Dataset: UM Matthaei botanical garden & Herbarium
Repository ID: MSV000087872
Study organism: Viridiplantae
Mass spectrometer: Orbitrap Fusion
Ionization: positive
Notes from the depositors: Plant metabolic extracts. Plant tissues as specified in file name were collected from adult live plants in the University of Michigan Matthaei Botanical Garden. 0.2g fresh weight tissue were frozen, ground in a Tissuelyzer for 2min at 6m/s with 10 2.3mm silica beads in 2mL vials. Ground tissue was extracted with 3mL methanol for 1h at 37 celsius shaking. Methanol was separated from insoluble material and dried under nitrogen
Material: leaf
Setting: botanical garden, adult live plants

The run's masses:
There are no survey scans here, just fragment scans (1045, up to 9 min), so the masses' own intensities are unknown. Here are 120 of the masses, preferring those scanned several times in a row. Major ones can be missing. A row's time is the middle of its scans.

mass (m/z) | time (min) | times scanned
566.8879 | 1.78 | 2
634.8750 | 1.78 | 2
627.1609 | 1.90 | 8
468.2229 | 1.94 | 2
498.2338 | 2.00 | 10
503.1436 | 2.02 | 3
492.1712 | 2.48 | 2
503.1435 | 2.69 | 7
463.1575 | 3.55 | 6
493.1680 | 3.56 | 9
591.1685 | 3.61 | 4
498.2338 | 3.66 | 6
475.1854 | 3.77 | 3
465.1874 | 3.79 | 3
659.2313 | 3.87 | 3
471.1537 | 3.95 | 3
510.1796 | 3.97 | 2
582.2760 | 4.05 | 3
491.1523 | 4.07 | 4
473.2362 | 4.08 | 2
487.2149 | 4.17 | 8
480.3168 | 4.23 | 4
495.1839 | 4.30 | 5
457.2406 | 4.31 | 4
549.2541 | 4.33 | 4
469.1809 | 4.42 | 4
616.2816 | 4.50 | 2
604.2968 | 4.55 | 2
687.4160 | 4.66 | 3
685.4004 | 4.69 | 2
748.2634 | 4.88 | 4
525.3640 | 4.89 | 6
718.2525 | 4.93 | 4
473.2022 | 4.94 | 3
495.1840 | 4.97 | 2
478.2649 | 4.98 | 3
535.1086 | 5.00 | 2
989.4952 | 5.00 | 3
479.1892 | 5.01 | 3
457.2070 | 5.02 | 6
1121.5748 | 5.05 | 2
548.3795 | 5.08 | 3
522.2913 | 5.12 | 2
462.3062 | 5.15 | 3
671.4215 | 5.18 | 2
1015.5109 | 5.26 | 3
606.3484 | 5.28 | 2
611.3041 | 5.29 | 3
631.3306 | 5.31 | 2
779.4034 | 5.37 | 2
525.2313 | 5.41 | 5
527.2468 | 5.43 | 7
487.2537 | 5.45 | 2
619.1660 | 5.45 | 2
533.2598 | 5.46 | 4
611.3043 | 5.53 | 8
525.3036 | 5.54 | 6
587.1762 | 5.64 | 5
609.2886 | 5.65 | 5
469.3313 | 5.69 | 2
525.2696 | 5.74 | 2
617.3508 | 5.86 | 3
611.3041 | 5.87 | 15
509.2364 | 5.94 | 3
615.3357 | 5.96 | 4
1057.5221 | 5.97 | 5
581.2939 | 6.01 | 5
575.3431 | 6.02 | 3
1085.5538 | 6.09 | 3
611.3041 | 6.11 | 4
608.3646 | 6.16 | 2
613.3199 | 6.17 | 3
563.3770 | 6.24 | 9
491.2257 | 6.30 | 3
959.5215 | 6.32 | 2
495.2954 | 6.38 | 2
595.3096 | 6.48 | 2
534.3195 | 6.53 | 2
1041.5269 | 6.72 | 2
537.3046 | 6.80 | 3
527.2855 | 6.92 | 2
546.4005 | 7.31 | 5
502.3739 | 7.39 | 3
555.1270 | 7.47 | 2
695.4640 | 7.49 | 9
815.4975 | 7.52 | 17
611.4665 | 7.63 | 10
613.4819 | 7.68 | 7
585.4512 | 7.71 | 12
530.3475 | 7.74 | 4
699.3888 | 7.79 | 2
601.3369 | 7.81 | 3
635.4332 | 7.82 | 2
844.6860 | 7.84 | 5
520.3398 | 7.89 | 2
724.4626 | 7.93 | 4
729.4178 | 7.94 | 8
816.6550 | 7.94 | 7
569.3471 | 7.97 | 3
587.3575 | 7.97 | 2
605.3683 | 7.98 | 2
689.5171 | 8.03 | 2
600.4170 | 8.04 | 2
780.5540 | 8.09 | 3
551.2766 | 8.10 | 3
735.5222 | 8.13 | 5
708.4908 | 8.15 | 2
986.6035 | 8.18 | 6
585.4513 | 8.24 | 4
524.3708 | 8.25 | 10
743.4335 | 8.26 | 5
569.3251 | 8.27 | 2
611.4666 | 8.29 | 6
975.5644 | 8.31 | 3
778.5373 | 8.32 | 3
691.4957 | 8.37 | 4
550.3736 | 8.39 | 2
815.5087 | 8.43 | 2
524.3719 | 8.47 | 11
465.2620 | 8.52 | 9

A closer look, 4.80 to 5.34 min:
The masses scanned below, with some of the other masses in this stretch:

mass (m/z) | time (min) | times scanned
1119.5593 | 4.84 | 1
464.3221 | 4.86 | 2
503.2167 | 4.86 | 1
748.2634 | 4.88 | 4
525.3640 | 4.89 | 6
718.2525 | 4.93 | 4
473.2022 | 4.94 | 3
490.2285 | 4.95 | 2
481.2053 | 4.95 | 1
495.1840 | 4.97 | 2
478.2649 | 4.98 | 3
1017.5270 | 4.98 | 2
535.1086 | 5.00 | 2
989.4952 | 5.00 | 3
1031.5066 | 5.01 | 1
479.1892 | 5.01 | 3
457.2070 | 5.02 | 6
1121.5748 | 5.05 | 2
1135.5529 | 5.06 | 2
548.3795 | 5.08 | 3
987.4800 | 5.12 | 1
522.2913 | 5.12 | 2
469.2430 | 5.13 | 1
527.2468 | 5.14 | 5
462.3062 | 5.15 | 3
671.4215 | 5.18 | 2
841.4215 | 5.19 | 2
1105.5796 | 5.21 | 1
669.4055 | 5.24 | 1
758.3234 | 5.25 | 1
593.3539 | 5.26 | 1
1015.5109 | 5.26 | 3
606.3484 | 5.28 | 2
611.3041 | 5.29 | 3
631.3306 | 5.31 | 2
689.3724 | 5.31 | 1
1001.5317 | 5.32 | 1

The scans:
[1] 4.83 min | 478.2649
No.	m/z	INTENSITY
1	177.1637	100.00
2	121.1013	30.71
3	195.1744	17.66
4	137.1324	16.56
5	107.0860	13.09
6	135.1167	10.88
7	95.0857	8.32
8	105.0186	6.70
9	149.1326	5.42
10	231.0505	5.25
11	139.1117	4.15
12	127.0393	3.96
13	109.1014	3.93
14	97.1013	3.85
Ion C22H40NO10+, likely [M+NH4]+ of C22H36O10; structure open. Estimated probability 0.96.
Peaks:
95.0857: C7H11+
105.0186: C3H5O4+
107.0860: C8H11+
121.1013: C9H13+
135.1167: C10H15+
137.1324: C10H17+
139.1117: C9H15O+
149.1326: C11H17+
177.1637: C13H21+
195.1744: C13H23O+
231.0505: C9H11O7+

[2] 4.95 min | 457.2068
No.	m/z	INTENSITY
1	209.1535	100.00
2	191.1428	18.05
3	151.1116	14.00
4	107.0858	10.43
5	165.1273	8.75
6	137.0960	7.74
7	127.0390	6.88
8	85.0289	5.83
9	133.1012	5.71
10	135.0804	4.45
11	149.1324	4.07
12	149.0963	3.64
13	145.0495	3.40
Ion formula C22H33O10+; adduct and structure open. Estimated probability 0.99.
Peaks:
85.0289: C4H5O2+
107.0858: C8H11+
127.0390: C6H7O3+
133.1012: C10H13+
135.0804: C9H11O+
137.0960: C9H13O+
149.1324: C11H17+
151.1116: C10H15O+
165.1273: C11H17O+
209.1535: C13H21O2+

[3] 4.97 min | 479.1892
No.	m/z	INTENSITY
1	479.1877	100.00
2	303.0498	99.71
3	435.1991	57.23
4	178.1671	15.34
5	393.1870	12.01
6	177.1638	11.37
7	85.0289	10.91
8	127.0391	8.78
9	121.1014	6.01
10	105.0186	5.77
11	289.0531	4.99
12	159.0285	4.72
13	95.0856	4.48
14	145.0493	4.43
Low-mass fragments fit 121.1014 C9H13+, 105.0186 C3H5O4+, 85.0289 C4H5O2+.

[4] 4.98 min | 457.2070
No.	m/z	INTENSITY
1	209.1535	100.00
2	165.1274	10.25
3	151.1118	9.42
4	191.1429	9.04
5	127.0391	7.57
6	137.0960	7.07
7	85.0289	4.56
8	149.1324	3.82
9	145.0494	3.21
Ion formula C22H33O10+; adduct and structure open. Estimated probability 0.99. Likely class: Fatty Acyls.
Peaks:
85.0289: C4H5O2+
127.0391: C6H7O3+
137.0960: C9H13O+
151.1118: C10H15O+
165.1274: C11H17O+
191.1429: C13H19O+
209.1535: C13H21O2+

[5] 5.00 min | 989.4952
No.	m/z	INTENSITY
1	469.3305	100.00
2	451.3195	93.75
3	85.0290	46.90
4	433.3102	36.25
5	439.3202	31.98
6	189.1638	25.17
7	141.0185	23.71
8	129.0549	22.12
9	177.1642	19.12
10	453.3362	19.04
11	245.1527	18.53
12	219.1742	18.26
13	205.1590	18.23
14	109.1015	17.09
Ion C48H77O21+, likely [M+H]+ of C48H76O21; structure open. Estimated probability 0.97. Likely class: Prenol lipids.
Peaks:
85.0290: C4H5O2+
109.1015: C8H13+
129.0549: C6H9O3+
141.0185: C6H5O4+
177.1642: C13H21+
189.1638: C14H21+
205.1590: C14H21O+
219.1742: C15H23O+
433.3102: C30H41O2+
453.3362: C30H45O3+

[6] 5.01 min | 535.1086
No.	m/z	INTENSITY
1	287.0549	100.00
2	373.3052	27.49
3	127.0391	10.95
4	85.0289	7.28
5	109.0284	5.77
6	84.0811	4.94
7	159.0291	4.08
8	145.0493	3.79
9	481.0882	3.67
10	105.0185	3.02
Ion C24H23O14+, likely [M+H]+ of C24H22O14; structure open. Estimated probability 0.90.
Peaks:
85.0289: C4H5O2+
109.0284: C6H5O2+
127.0391: C6H7O3+
159.0291: C6H7O5+
287.0549: C15H11O6+

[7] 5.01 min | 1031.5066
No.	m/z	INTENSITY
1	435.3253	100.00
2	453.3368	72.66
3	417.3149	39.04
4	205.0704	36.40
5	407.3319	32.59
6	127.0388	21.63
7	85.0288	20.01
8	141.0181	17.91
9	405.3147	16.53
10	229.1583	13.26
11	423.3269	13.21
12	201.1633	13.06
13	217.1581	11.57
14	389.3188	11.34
Ion C50H79O22+, likely [M+H]+ of C50H78O22; structure open. Estimated probability 0.81.
Peaks:
85.0288: C4H5O2+
127.0388: C6H7O3+
141.0181: C6H5O4+
407.3319: C29H43O+
417.3149: C30H41O+
423.3269: C29H43O2+
435.3253: C30H43O2+
453.3368: C30H45O3+

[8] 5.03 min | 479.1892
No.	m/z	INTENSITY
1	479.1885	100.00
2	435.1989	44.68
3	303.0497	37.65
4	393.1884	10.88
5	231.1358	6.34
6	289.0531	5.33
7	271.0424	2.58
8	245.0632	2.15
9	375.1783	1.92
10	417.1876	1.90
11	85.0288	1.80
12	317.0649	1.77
Ion C22H32NaO10+, likely [M+Na]+ of C22H32O10; structure open. Estimated probability 0.92.
Possible structures for C22H32O10 [M+Na]+ (probability):
CC1=CC(=O)CC(C)(C)C1C=CC(C)OC1OC(COC(=O)CC(=O)O)C(O)C(O)C1O (in silico) (0.16)
none of these (0.84)
Peaks:
85.0288: C4H5O2+
231.1358: C13H20NaO2+
245.0632: C8H14NaO7+
271.0424: C9H12NaO8+
289.0531: C9H14NaO9+ loss of C13H18O
303.0497: C13H12NaO7+ loss of C9H20O3
375.1783: C19H28NaO6+ loss of C3H4O4
393.1884: C19H30NaO7+ loss of C3H2O3
435.1989: C21H32NaO8+ loss of CO2
479.1885: precursor

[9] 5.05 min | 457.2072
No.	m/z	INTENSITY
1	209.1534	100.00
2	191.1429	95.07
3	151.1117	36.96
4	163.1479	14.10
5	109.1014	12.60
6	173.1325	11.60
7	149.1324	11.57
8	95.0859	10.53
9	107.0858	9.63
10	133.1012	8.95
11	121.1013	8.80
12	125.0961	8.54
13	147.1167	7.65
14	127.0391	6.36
Comes out with scan 8, and together they fit one molecule, C22H32O10, as [M+Na]+ there and [M+H]+ here. So this ion is probably C22H33O10+.
Peaks:
95.0859: C7H11+
107.0858: C8H11+
109.1014: C8H13+
121.1013: C9H13+
125.0961: C8H13O+
127.0391: C6H7O3+
133.1012: C10H13+
147.1167: C11H15+
149.1324: C11H17+
151.1117: C10H15O+
163.1479: C12H19+
173.1325: C13H17+
191.1429: C13H19O+
209.1534: C13H21O2+

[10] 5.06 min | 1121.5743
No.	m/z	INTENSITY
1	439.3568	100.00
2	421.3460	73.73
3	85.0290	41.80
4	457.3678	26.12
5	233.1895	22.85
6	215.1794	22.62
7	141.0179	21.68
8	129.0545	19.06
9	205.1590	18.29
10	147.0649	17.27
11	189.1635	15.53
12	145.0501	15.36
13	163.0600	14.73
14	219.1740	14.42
[M+H]+ of C54H88O24; a weak lead is CC1OC(OC2C(OC3C(OC4CCC5(C)C(CCC6(C)C5CC=C5C7CC(C)(C)C(O)C(OC8OC(CO)C(O)C(O)C8O)C7(C)CCC56C)C4(C)CO)OC(C(=O)O)C(O)C3O)OC(CO)C(O)C2O)C(O)C(O)C1O or something close to it. Estimated probability 0.52. Likely class: Prenol lipids.
Peaks:
85.0290: C4H5O2+
129.0545: C6H9O3+
141.0179: C6H5O4+
145.0501: C6H9O4+
147.0649: C6H11O4+
163.0600: C6H11O5+
205.1590: C14H21O+
215.1794: C16H23+
439.3568: C30H47O2+
457.3678: C30H49O3+

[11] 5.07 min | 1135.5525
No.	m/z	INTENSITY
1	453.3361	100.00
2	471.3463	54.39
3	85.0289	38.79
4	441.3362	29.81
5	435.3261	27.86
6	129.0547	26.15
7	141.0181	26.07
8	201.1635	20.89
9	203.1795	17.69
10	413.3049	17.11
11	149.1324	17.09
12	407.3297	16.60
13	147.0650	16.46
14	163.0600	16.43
[M+H]+ of C54H86O25; a weak lead is CC1OC(OC2C(O)C(CO)OC(OC3C(O)C(OC4C(O)CC5(C)C(CCC6(C)C5CC=C5C7CC(C)(C)CCC7(C(=O)OC7OC(CO)C(O)C(O)C7O)CCC56C)C4(C)CO)OC(C(=O)O)C3O)C2O)C(O)C(O)C1O or something close to it. Estimated probability 0.52.
Peaks:
85.0289: C4H5O2+
129.0547: C6H9O3+
141.0181: C6H5O4+
147.0650: C6H11O4+
149.1324: C11H17+
163.0600: C6H11O5+
203.1795: C15H23+
413.3049: C27H41O3+
435.3261: C30H43O2+
441.3362: C29H45O3+
453.3361: C30H45O3+

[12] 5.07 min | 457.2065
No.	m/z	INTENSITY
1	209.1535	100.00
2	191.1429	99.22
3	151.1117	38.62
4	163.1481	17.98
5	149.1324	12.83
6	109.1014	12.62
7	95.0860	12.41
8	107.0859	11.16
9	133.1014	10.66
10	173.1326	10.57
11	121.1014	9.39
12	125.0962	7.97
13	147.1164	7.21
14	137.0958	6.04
Appears at about the same time as scan 8, and the two masses fit one molecule, C22H32O10, as [M+Na]+ there and [M+H]+ here. The ion is then C22H33O10+.
Peaks:
95.0860: C7H11+
107.0859: C8H11+
109.1014: C8H13+
121.1014: C9H13+
125.0962: C8H13O+
133.1014: C10H13+
137.0958: C9H13O+
149.1324: C11H17+
151.1117: C10H15O+
163.1481: C12H19+
173.1326: C13H17+
191.1429: C13H19O+
209.1535: C13H21O2+

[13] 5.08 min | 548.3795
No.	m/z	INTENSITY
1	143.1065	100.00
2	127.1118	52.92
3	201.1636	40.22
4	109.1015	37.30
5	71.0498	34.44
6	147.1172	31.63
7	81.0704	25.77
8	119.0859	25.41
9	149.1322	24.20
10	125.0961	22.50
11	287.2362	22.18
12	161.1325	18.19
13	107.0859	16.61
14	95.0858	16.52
Formula candidates: C28H54NO9+ 0.62. Under C28H54NO9+: assigned product ions: 201.1636 C15H21+, 161.1325 C12H17+, 149.1322 C11H17+, 147.1172 C11H15+, 143.1065 C8H15O2+, 127.1118 C8H15O+, 125.0961 C8H13O+, 119.0859 C9H11+, 109.1015 C8H13+, 107.0859 C8H11+, 95.0858 C7H11+, 81.0704 C6H9+, 71.0498 C4H7O+.

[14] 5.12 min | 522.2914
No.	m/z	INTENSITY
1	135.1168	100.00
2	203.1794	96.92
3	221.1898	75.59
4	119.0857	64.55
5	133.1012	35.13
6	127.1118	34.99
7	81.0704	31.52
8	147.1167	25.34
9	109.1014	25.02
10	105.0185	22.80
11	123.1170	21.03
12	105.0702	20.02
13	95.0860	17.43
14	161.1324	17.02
Ion C24H44NO11+, likely [M+NH4]+ of C24H40O11; structure open. Estimated probability 0.95.
Peaks:
81.0704: C6H9+
95.0860: C7H11+
105.0185: C3H5O4+
105.0702: C8H9+
109.1014: C8H13+
119.0857: C9H11+
123.1170: C9H15+
127.1118: C8H15O+
133.1012: C10H13+
135.1168: C10H15+
147.1167: C11H15+
161.1324: C12H17+
203.1794: C15H23+

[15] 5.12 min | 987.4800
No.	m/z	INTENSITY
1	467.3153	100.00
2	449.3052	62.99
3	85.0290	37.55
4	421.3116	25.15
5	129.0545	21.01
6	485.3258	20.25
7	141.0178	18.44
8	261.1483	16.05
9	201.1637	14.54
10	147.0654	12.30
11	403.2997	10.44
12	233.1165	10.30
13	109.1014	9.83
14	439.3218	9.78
Ion C48H75O21+, likely [M+H]+ of C48H74O21; structure open. Estimated probability 0.93.
Peaks:
85.0290: C4H5O2+
109.1014: C8H13+
129.0545: C6H9O3+
147.0654: C6H11O4+
201.1637: C15H21+
261.1483: C16H21O3+
403.2997: C29H39O+
421.3116: C29H41O2+
439.3218: C29H43O3+
449.3052: C30H41O3+
467.3153: C30H43O4+
485.3258: C30H45O5+

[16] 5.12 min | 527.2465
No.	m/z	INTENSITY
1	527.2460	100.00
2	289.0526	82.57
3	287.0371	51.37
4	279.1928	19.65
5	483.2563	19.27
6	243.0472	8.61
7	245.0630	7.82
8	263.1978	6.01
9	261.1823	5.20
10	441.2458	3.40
Elutes with scan 14, and together they fit one molecule, C24H40O11, as [M+NH4]+ there and [M+Na]+ here. That would make the ion C24H40NaO11+.

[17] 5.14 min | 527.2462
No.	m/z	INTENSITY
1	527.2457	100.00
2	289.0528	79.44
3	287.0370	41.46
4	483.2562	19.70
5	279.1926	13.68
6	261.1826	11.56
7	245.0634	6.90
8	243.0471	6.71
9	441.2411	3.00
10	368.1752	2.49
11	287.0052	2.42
Appears at about the same time as scan 14, and the two masses fit one molecule, C24H40O11, as [M+NH4]+ there and [M+Na]+ here. So this ion is probably C24H40NaO11+.
Peaks:
245.0634: C8H14NaO7+
261.1826: C15H26NaO2+
289.0528: C9H14NaO9+
483.2562: C23H40NaO9+ loss of CO2
527.2457: precursor

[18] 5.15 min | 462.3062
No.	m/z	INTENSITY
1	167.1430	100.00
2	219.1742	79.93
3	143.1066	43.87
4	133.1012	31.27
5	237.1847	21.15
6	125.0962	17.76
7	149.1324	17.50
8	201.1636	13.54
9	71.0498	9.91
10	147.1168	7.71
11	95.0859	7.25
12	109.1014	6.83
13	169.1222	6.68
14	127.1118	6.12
Ion C23H44NO8+, likely [M+NH4]+ of C23H40O8; structure open. Estimated probability 0.81.
Peaks:
71.0498: C4H7O+
95.0859: C7H11+
109.1014: C8H13+
125.0962: C8H13O+
127.1118: C8H15O+
133.1012: C10H13+
143.1066: C8H15O2+
147.1168: C11H15+
149.1324: C11H17+
167.1430: C11H19O+
169.1222: C10H17O2+
201.1636: C15H21+
219.1742: C15H23O+
237.1847: C15H25O2+

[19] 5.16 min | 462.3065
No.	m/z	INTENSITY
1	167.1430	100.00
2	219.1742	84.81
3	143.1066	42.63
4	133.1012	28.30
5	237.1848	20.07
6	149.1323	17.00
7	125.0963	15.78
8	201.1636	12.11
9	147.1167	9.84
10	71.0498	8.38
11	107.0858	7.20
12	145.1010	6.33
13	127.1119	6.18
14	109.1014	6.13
Ion C23H44NO8+, likely [M+NH4]+ of C23H40O8; structure open. Estimated probability 0.81.
Peaks:
71.0498: C4H7O+
107.0858: C8H11+
109.1014: C8H13+
125.0963: C8H13O+
127.1119: C8H15O+
133.1012: C10H13+
143.1066: C8H15O2+
145.1010: C11H13+
147.1167: C11H15+
149.1323: C11H17+
167.1430: C11H19O+
201.1636: C15H21+
219.1742: C15H23O+
237.1848: C15H25O2+

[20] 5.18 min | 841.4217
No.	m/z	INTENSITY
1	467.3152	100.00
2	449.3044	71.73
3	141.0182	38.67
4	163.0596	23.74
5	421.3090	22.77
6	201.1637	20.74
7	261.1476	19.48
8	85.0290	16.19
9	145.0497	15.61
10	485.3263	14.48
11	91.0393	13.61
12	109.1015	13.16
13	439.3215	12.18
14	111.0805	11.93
Ion C42H65O17+, likely [M+H]+ of C42H64O17; structure open. Estimated probability 0.94.
Peaks:
85.0290: C4H5O2+
91.0393: C3H7O3+
109.1015: C8H13+
111.0805: C7H11O+
141.0182: C6H5O4+
145.0497: C6H9O4+
201.1637: C15H21+
439.3215: C29H43O3+
467.3152: C30H43O4+
485.3263: C30H45O5+

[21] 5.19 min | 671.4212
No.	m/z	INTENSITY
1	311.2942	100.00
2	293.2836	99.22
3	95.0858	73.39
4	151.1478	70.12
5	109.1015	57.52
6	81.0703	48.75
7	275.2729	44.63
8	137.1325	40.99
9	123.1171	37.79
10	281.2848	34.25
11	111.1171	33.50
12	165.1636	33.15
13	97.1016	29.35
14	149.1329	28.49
Ion formula C32H63O14+; adduct and structure open. Estimated probability 0.96.
Peaks:
81.0703: C6H9+
95.0858: C7H11+
97.1016: C7H13+
109.1015: C8H13+
111.1171: C8H15+
123.1171: C9H15+
137.1325: C10H17+
149.1329: C11H17+
151.1478: C11H19+
165.1636: C12H21+
281.2848: C19H37O+
311.2942: C20H39O2+

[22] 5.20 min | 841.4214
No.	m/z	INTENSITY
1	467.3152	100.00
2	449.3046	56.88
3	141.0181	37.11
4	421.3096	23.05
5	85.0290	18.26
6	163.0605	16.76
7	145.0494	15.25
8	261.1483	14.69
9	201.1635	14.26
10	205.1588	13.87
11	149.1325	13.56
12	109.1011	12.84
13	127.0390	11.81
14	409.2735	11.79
Ion C42H65O17+, likely [M+H]+ of C42H64O17; structure open. Estimated probability 0.93.
Peaks:
85.0290: C4H5O2+
109.1011: C8H13+
127.0390: C6H7O3+
141.0181: C6H5O4+
145.0494: C6H9O4+
149.1325: C11H17+
163.0605: C6H11O5+
205.1588: C14H21O+
261.1483: C16H21O3+
409.2735: C27H37O3+
449.3046: C30H41O3+
467.3152: C30H43O4+

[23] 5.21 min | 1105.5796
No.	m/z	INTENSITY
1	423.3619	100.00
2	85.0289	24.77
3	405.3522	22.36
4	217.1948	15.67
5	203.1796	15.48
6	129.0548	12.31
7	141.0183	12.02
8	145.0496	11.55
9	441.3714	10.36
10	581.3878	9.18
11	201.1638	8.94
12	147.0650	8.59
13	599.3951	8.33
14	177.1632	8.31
Ion C54H89O23+, likely [M+H]+ of C54H88O23; structure open. Estimated probability 0.97. Likely class: Prenol lipids.
Possible structures for C54H88O23 [M+H]+ (probability):
Primulic acid, CC1OC(OC2C(OC3CCC4(C)C(CCC5(C)C4CC=C4C6CC(C)(C)CCC6(CO)C(O)CC45C)C3(C)C)OC(C(=O)O)C(OC3OC(COC4OC(CO)C(O)C(O)C4O)C(O)C(O)C3O)C2O)C(O)C(O)C1O (0.26)
CC1OC(OC2C(OC3OC(CO)C(O)C(O)C3OC3OC(CO)C(O)C(O)C3O)OC(C(=O)OC3CCC4(C)C(CCC5(C)C4CC=C4C6CC(C)(C)CCC6(CO)C(O)CC45C)C3(C)C)C(O)C2O)C(O)C(O)C1O (0.06)
none of these (0.68)
Peaks:
85.0289: C4H5O2+
129.0548: C6H9O3+
141.0183: C6H5O4+
145.0496: C6H9O4+
147.0650: C6H11O4+
201.1638: C15H21+
203.1796: C15H23+
405.3522: C30H45+
423.3619: C30H47O+

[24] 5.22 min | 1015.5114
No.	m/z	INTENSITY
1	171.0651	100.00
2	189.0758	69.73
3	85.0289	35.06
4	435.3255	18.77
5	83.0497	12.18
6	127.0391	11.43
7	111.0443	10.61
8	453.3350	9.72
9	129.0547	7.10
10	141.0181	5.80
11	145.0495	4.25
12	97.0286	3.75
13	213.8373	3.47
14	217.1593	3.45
Ion formula C50H79O21+; adduct and structure open. Estimated probability 0.98. Likely class: Prenol lipids.
Peaks:
83.0497: C5H7O+
85.0289: C4H5O2+
111.0443: C6H7O2+
127.0391: C6H7O3+
129.0547: C6H9O3+
141.0181: C6H5O4+
145.0495: C6H9O4+
171.0651: C8H11O4+
189.0758: C8H13O5+
435.3255: C30H43O2+

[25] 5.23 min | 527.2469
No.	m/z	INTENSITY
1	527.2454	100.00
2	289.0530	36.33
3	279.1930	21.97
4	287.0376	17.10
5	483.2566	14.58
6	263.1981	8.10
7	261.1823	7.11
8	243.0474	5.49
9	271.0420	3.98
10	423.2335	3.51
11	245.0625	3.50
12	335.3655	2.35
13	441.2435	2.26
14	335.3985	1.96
Comes out with scan 14, and the two masses fit one molecule, C24H40O11, as [M+NH4]+ there and [M+Na]+ here. So this ion is probably C24H40NaO11+.
Peaks:
243.0474: C8H12NaO7+
261.1823: C15H26NaO2+
263.1981: C15H28NaO2+
279.1930: C15H28NaO3+
287.0376: C9H12NaO9+
289.0530: C9H14NaO9+
483.2566: C23H40NaO9+ loss of CO2
527.2454: precursor

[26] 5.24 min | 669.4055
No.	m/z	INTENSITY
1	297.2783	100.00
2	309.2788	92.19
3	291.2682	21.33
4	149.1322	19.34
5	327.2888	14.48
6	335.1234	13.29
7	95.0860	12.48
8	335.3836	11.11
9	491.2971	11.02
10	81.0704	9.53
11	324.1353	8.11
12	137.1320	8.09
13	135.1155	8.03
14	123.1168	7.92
Tentative composition C32H61O14+. A better scan would help confirm this.

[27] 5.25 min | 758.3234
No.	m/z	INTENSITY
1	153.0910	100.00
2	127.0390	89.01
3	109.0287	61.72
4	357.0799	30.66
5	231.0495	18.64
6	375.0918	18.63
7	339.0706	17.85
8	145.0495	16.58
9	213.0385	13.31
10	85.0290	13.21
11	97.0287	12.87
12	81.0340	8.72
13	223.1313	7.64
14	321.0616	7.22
Tentative composition C35H52NO17+. Estimated probability 0.79.
Peaks:
81.0340: C5H5O+
85.0290: C4H5O2+
97.0287: C5H5O2+
109.0287: C6H5O2+
127.0390: C6H7O3+
145.0495: C6H9O4+
153.0910: C9H13O2+
321.0616: C15H13O8+
375.0918: C25H13NO3+•

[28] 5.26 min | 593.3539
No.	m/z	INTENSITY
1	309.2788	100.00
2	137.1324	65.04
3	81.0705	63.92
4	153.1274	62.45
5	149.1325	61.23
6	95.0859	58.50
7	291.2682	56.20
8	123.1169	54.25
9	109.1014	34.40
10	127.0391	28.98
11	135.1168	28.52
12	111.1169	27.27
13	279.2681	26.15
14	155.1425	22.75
Tentative composition C29H53O12+. Estimated probability 0.59.
Peaks:
81.0705: C6H9+
95.0859: C7H11+
109.1014: C8H13+
111.1169: C8H15+
123.1169: C9H15+
127.0391: C6H7O3+
135.1168: C10H15+
137.1324: C10H17+
149.1325: C11H17+
153.1274: C10H17O+
279.2681: C19H35O+
291.2682: C20H35O+
309.2788: C20H37O2+

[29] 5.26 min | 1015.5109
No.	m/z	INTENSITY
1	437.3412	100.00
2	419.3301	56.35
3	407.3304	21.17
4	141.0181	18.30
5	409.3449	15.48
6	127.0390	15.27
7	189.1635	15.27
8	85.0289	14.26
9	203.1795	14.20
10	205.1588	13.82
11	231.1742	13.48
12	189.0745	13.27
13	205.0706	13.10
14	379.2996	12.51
Ion formula C50H79O21+; adduct and structure open. Estimated probability 0.99.
Peaks:
85.0289: C4H5O2+
127.0390: C6H7O3+
141.0181: C6H5O4+
203.1795: C15H23+
205.0706: C8H13O6+
205.1588: C14H21O+
231.1742: C16H23O+
379.2996: C27H39O+
437.3412: C30H45O2+

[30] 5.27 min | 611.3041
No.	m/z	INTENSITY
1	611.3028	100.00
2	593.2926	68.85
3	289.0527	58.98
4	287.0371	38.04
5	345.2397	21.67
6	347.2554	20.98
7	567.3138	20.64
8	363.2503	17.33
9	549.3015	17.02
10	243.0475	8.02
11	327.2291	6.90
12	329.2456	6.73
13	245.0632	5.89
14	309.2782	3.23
Ion C29H48NaO12+, likely [M+Na]+ of C29H48O12; structure open.

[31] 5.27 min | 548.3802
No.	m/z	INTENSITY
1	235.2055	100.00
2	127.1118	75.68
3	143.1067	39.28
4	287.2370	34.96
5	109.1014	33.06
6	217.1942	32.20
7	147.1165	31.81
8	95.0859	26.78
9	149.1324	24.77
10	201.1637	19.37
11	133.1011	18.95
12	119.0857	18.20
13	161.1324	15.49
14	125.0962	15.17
Low-mass fragments fit 161.1324 C12H17+, 149.1324 C11H17+, 133.1011 C10H13+, 119.0857 C9H11+, 109.1014 C8H13+, 95.0859 C7H11+.

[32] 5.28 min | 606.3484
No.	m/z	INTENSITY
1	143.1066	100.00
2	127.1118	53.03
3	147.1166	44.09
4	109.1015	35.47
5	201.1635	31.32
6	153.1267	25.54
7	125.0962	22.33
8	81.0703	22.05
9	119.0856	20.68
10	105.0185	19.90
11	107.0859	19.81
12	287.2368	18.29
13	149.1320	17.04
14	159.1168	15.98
Appears at about the same time as scan 30, and the two masses fit one molecule, C29H48O12, as [M+Na]+ there and [M+NH4]+ here. That would make the ion C29H52NO12+.
Peaks:
81.0703: C6H9+
105.0185: C3H5O4+
107.0859: C8H11+
109.1015: C8H13+
119.0856: C9H11+
125.0962: C8H13O+
127.1118: C8H15O+
143.1066: C8H15O2+
147.1166: C11H15+
159.1168: C12H15+
287.2368: C20H31O+

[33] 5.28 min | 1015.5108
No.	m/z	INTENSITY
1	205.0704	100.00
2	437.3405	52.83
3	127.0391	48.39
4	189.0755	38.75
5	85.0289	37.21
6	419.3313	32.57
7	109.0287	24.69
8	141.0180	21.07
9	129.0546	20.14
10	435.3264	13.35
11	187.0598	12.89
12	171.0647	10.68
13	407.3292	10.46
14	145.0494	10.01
Ion C50H79O21+, likely [M+H]+ of C50H78O21; structure open.

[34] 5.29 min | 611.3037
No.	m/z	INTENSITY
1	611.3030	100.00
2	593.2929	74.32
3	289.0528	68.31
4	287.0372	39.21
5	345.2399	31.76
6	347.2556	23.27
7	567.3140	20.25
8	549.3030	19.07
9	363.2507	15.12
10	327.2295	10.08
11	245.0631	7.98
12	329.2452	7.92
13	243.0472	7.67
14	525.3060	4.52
Ion C29H48NaO12+, likely [M+Na]+ of C29H48O12; structure open. Estimated probability 0.95. Likely class: Prenol lipids.
Peaks:
245.0631: C8H14NaO7+
287.0372: C9H12NaO9+
289.0528: C9H14NaO9+
327.2295: C20H32NaO2+
329.2452: C20H34NaO2+
345.2399: C20H34NaO3+
347.2556: C20H36NaO3+
363.2507: C20H36NaO4+
525.3060: C26H46NaO9+ loss of C3H2O3
549.3030: C28H46NaO9+ loss of CH2O3
567.3140: C28H48NaO10+ loss of CO2
593.2929: C29H46NaO11+ loss of H2O
611.3030: precursor

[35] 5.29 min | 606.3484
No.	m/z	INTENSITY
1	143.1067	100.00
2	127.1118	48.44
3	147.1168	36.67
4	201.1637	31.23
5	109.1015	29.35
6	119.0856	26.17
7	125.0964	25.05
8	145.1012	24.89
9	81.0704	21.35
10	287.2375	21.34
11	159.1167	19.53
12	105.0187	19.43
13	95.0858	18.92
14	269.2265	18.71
Elutes with scan 30, and together they fit one molecule, C29H48O12, as [M+Na]+ there and [M+NH4]+ here. So this ion is probably C29H52NO12+.
Peaks:
81.0704: C6H9+
95.0858: C7H11+
105.0187: C3H5O4+
109.1015: C8H13+
119.0856: C9H11+
125.0964: C8H13O+
127.1118: C8H15O+
143.1067: C8H15O2+
145.1012: C11H13+
147.1168: C11H15+
159.1167: C12H15+
201.1637: C15H21+
269.2265: C20H29+
287.2375: C20H31O+

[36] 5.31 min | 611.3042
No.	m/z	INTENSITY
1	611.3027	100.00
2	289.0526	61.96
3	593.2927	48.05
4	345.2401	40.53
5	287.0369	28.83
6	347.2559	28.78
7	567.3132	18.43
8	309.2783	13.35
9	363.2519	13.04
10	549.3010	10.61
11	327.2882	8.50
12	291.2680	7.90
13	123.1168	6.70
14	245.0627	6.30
Ion C29H48NaO12+, likely [M+Na]+ of C29H48O12; structure open. Estimated probability 0.93. Likely class: Prenol lipids.
Peaks:
123.1168: C9H15+
309.2783: C18H38NaO2+
345.2401: C20H34NaO3+
347.2559: C20H36NaO3+
363.2519: C20H36NaO4+
593.2927: C29H46NaO11+ loss of H2O
611.3027: precursor

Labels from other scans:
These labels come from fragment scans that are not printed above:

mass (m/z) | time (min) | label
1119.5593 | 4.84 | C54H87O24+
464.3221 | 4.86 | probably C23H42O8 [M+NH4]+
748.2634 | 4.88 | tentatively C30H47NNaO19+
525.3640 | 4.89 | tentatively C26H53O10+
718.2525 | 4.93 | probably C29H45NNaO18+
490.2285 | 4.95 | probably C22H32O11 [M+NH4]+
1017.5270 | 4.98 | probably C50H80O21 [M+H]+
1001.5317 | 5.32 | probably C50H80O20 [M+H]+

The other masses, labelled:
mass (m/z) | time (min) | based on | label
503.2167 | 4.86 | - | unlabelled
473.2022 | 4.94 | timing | probably [M+H]+ of the molecule that gives 490.2285 (C22H32O11)
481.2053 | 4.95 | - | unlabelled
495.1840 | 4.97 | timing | probably [M+Na]+ of the molecule that gives 490.2285 (C22H32O11)
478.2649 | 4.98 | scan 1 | probably C22H36O10 [M+NH4]+
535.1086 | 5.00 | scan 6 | probably C24H22O14 [M+H]+
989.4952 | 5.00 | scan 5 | probably C48H76O21 [M+H]+
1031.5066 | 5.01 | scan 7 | probably C50H78O22 [M+H]+
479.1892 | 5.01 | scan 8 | probably C22H32O10 [M+Na]+
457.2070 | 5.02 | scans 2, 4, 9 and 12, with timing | probably [M+H]+ of the molecule that gives 479.1892 (C22H32O10)
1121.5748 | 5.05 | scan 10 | tentatively CC1OC(OC2C(OC3C(OC4CCC5(C)C(CCC6(C)C5CC=C5C7CC(C)(C)C(O)C(OC8OC(CO)C(O)C(O)C8O)C7(C)CCC56C)C4(C)CO)OC(C(=O)O)C(O)C3O)OC(CO)C(O)C2O)C(O)C(O)C1O or an isomer, C54H88O24 [M+H]+
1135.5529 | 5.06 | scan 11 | tentatively CC1OC(OC2C(O)C(CO)OC(OC3C(O)C(OC4C(O)CC5(C)C(CCC6(C)C5CC=C5C7CC(C)(C)CCC7(C(=O)OC7OC(CO)C(O)C(O)C7O)CCC56C)C4(C)CO)OC(C(=O)O)C3O)C2O)C(O)C(O)C1O or an isomer, C54H86O25 [M+H]+
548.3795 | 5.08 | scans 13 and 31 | unlabelled
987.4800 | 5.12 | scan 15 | probably C48H74O21 [M+H]+
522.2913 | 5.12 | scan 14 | probably C24H40O11 [M+NH4]+
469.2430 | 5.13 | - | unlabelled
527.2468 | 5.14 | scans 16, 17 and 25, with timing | probably [M+Na]+ of the molecule that gives 522.2913 (C24H40O11)
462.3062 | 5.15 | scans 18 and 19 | probably C23H40O8 [M+NH4]+
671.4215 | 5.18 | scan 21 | C32H63O14+
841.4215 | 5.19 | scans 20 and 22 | probably C42H64O17 [M+H]+
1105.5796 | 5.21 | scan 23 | probably C54H88O23 [M+H]+
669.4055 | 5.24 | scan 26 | tentatively C32H61O14+
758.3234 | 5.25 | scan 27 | tentatively C35H52NO17+
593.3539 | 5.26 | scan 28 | tentatively C29H53O12+
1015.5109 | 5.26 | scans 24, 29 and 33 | probably C50H78O21 [M+H]+
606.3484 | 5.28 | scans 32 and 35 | probably C29H48O12 [M+NH4]+
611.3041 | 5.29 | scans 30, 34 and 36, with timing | probably [M+Na]+ of the molecule that gives 606.3484 (C29H48O12)
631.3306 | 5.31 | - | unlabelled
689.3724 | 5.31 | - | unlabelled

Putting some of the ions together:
- At 4.95 min, 3 masses probably come from one molecule, C22H32O11: 490.2285 [M+NH4]+, 473.2022 [M+H]+ and 495.1840 [M+Na]+.
- At 5.01 min, 2 masses probably come from one molecule, C22H32O10: 479.1892 [M+Na]+ and 457.2070 [M+H]+.
- At 5.12 min, 2 masses probably come from one molecule, C24H40O11: 522.2913 [M+NH4]+ and 527.2468 [M+Na]+.
- At 5.28 min, 2 masses probably come from one molecule, C29H48O12: 606.3484 [M+NH4]+ and 611.3041 [M+Na]+.